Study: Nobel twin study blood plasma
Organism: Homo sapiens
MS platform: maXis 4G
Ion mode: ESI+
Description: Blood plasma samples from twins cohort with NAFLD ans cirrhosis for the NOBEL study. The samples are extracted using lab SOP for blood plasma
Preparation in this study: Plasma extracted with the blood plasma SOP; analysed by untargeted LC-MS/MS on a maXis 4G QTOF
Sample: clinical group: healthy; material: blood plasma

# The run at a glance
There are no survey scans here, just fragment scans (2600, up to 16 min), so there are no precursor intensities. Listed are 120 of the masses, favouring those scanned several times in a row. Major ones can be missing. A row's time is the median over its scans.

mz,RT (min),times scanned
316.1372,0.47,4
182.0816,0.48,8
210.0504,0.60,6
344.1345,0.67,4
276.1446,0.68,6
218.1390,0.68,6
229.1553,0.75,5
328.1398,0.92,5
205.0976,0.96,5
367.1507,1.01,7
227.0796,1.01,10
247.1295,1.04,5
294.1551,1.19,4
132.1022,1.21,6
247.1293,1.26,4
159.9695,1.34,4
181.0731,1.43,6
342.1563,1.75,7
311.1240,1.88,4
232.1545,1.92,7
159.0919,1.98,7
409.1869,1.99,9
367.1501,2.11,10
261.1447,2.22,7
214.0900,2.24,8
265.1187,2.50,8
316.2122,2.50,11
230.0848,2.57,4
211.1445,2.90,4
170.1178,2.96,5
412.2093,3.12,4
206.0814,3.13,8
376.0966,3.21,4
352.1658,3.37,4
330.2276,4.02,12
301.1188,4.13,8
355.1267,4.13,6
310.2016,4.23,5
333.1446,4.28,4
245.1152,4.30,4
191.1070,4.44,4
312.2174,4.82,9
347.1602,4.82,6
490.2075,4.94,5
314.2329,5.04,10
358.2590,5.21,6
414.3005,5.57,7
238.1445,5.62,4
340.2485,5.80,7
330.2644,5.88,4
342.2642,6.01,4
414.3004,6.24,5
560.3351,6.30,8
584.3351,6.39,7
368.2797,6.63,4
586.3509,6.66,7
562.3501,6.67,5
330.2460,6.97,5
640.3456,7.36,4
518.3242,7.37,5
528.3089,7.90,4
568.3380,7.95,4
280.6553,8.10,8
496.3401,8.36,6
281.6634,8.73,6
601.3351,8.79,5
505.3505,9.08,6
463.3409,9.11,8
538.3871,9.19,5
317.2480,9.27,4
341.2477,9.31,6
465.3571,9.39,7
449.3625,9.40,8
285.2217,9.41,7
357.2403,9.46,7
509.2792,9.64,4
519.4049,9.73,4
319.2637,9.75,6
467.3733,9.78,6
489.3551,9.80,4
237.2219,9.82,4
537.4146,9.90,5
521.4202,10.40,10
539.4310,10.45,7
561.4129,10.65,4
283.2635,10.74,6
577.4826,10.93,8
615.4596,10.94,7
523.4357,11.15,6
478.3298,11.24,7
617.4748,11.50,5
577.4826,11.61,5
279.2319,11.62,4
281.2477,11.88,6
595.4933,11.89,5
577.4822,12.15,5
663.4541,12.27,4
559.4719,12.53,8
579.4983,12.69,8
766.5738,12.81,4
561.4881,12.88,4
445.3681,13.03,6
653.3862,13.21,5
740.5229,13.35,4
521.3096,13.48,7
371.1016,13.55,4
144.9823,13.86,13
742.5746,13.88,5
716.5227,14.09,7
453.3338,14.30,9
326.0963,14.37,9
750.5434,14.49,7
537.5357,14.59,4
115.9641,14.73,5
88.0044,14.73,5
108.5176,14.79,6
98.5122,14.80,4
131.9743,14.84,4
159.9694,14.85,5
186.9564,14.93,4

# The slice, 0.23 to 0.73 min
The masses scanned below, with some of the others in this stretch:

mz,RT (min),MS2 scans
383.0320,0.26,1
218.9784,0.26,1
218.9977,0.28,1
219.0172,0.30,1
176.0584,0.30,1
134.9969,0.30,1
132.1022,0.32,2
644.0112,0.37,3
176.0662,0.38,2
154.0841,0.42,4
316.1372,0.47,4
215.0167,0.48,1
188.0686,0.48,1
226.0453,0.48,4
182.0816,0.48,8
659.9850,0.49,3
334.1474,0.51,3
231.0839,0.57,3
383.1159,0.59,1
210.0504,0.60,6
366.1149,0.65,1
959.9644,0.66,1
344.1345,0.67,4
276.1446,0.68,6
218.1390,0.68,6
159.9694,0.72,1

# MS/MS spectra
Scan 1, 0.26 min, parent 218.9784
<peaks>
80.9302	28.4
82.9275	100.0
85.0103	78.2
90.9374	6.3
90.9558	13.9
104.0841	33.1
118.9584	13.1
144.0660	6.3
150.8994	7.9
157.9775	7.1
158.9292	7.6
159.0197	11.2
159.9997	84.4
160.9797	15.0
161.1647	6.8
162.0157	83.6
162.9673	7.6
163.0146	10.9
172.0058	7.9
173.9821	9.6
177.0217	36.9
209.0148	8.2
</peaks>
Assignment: Not annotated.

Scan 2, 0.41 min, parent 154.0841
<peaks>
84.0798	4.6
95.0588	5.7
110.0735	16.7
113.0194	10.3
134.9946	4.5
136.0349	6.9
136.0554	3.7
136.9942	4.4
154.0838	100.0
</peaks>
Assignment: Tentative composition C6H13NNaO2+. A better scan would help confirm this.

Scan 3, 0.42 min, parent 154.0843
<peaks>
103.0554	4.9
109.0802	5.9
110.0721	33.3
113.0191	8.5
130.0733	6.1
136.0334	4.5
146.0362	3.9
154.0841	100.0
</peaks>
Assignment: Tentative composition C6H13NNaO2+. A better scan would help confirm this.

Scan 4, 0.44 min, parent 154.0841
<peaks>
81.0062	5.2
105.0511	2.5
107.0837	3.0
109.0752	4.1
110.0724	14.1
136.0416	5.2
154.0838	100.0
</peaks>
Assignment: Tentative composition C6H13NNaO2+. A better scan would help confirm this.

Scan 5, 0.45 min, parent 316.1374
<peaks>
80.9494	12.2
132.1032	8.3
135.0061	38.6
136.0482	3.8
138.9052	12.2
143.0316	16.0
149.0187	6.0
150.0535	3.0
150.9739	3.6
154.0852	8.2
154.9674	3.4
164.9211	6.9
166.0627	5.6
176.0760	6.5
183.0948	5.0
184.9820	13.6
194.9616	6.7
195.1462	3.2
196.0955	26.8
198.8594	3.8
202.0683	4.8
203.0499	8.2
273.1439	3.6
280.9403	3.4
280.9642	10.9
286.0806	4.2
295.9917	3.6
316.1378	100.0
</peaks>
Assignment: The ion is C12H23NNaO7+. Another ion of the same compound would help confirm this.

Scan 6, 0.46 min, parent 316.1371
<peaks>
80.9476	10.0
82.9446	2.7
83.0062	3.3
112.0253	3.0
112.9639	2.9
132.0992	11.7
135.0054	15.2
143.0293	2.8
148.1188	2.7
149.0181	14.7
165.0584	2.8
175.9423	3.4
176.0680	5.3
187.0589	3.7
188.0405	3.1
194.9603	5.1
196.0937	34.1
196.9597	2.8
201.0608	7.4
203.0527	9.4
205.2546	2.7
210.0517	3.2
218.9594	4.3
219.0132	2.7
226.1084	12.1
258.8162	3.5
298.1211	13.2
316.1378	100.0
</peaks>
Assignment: Likely formula C12H23NO7 ([M+Na]+, ion C12H23NNaO7+). Another ion of the same compound would help confirm this.

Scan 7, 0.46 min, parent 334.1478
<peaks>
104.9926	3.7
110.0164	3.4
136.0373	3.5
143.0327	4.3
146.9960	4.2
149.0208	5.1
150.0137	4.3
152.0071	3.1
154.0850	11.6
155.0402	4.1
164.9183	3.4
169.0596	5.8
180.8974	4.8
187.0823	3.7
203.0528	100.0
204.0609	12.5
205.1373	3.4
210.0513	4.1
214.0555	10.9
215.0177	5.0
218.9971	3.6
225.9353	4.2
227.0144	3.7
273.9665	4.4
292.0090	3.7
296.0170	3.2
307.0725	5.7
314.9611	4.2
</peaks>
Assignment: Tentative composition C18H24NO3S+. A better scan would help confirm this.

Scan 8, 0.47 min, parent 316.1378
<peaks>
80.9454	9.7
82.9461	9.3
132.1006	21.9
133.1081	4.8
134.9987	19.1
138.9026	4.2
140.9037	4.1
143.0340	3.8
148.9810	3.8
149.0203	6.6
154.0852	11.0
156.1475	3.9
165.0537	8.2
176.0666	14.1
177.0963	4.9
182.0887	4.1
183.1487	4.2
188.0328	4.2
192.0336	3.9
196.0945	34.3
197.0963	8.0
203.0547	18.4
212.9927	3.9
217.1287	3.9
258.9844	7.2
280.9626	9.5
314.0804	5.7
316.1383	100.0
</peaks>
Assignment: The ion is C12H23NNaO7+. Another ion of the same compound would help confirm this.

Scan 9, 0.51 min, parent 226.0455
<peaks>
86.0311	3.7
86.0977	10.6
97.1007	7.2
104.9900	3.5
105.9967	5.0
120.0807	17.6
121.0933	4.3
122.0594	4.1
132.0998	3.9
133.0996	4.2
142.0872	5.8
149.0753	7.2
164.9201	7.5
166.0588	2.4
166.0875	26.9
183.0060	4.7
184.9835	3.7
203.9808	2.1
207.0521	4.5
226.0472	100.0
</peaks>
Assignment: Not annotated.

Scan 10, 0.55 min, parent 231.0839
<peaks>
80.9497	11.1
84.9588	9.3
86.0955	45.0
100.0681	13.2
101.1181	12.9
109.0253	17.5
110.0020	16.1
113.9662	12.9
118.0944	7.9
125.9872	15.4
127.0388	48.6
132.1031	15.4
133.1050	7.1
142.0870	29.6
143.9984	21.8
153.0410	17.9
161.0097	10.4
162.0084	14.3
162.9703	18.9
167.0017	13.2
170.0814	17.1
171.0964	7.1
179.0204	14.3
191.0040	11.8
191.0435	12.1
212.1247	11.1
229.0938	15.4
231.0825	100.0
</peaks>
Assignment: No annotation.

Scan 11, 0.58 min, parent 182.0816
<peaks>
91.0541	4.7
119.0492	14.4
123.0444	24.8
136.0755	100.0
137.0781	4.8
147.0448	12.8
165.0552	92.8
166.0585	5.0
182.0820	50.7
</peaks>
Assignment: Putatively Tyrosine (C9H11NO3, [M+H]+): C(N)(Cc1ccc(O)cc1)C(=O)O. (Carboxylic acids and derivatives)

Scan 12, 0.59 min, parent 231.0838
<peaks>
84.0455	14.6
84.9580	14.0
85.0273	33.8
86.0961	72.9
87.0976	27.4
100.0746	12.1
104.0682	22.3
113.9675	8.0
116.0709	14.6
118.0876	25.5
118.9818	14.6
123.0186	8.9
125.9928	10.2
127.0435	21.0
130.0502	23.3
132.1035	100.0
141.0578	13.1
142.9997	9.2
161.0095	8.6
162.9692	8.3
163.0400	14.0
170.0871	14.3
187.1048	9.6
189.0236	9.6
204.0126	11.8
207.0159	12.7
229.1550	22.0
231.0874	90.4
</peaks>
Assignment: Small ions: 123.0186 C5H3N2O2+.

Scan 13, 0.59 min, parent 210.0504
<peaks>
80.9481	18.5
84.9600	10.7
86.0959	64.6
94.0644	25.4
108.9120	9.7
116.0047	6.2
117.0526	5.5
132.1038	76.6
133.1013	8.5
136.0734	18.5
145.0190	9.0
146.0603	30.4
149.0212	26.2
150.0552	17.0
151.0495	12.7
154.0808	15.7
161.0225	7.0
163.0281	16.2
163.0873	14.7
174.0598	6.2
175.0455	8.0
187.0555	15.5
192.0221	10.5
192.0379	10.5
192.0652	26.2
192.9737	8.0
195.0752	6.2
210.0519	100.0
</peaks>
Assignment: Small ions: 86.0959 C5H12N+. Often a marker: 86.0959 (leucine or isoleucine immonium); isomers are possible.

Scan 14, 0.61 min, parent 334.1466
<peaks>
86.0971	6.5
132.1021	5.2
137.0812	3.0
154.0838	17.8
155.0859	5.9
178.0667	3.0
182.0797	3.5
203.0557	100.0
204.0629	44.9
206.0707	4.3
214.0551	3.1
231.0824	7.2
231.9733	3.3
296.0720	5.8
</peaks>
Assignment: Tentative composition C18H24NO3S+. A better scan would help confirm this.

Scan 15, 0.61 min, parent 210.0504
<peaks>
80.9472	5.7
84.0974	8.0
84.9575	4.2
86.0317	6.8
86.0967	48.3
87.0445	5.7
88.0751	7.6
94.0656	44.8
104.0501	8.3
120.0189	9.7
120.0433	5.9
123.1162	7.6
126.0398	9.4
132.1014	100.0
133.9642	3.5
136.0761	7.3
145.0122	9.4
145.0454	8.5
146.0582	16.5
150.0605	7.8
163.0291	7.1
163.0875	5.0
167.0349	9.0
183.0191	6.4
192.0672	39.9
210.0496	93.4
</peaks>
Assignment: Small ions: 88.0751 C4H10NO+, 87.0445 C4H7O2+.

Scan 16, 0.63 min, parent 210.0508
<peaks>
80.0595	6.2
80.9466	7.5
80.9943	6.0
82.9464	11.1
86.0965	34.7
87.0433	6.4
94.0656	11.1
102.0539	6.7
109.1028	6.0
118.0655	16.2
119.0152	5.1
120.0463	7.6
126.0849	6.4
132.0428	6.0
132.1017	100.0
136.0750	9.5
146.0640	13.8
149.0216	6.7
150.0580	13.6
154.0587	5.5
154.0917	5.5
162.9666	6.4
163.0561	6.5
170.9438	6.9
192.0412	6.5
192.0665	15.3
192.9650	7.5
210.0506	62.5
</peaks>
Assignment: Small ions: 86.0965 C5H12N+. Often a marker: 86.0965 (leucine or isoleucine immonium); isomers are possible.

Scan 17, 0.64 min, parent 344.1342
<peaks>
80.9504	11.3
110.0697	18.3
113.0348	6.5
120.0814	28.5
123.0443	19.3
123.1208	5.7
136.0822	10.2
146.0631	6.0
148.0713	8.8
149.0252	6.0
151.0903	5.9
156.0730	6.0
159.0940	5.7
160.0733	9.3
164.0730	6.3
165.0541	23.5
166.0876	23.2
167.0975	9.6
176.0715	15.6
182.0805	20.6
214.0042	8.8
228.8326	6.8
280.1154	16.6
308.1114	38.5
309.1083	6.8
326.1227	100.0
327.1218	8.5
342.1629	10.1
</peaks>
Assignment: The ion is C15H22NO8+.

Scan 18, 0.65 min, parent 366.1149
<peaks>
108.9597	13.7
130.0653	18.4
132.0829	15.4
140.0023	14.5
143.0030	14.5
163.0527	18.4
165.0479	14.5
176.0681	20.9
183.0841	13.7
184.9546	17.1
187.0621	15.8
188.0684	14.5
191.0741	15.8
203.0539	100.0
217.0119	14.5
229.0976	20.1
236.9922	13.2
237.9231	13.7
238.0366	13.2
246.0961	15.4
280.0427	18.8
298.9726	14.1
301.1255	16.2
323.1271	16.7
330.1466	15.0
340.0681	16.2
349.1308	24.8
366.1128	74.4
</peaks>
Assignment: Small ions: 130.0653 C9H8N+. Often a marker: 130.0653 (indole methylene); isomers are possible.

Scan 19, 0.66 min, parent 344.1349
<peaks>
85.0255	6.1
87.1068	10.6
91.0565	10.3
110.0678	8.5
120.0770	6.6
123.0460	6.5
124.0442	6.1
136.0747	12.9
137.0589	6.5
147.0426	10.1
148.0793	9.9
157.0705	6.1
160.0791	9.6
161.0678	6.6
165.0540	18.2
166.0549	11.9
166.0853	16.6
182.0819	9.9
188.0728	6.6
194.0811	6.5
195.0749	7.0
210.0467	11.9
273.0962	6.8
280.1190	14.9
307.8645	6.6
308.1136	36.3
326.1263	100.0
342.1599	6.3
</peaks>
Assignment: The ion is C15H22NO8+. A better scan would help confirm this.

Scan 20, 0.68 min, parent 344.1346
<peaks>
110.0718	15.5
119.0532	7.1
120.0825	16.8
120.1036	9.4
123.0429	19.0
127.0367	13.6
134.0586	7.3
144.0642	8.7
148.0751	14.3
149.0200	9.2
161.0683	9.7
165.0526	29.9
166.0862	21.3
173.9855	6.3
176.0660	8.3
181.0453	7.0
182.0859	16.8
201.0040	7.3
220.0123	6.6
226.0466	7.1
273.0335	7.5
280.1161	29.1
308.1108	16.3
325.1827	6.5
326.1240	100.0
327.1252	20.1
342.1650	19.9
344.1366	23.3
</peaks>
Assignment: Tentative composition C15H22NO8+.

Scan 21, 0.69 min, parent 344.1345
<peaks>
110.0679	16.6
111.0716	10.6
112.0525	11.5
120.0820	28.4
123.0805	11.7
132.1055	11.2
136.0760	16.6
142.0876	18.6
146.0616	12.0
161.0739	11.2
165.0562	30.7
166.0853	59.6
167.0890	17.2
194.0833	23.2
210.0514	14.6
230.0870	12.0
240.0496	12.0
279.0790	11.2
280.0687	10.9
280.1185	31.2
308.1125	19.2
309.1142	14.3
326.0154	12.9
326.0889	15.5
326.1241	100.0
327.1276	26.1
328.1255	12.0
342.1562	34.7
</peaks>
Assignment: Tentative composition C15H22NO8+.

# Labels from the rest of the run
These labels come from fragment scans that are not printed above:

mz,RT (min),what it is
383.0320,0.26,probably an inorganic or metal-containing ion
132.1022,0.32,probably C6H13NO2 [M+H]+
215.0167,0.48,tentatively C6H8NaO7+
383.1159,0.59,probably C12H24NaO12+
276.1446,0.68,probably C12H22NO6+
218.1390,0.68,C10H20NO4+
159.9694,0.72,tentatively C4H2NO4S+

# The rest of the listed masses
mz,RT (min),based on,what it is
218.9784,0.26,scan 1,unlabelled
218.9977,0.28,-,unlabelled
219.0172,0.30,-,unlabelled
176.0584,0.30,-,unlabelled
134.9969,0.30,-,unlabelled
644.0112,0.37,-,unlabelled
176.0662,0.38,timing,probably [M+2Na-H]+ of the molecule that gives 132.1022 (C6H13NO2)
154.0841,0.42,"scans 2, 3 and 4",tentatively C6H13NNaO2+
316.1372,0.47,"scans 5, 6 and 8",probably C12H23NO7 [M+Na]+
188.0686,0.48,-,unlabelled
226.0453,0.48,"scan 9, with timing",probably [M+2Na-H]+ of the molecule that gives 182.0816 (putatively Tyrosine)
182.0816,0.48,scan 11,"putatively Tyrosine, C9H11NO3 [M+H]+"
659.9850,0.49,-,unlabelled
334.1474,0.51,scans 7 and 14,tentatively C18H24NO3S+
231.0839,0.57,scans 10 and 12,unlabelled
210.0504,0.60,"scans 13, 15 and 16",unlabelled
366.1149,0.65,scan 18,unlabelled
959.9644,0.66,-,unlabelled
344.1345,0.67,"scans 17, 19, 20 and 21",C15H22NO8+

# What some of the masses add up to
- At 0.32 min, 2 masses probably come from one molecule, C6H13NO2: 132.1022 [M+H]+ and 176.0662 [M+2Na-H]+.
- At 0.48 min, 2 masses probably come from one molecule, putatively Tyrosine (C9H11NO3): 182.0816 [M+H]+ and 226.0453 [M+2Na-H]+.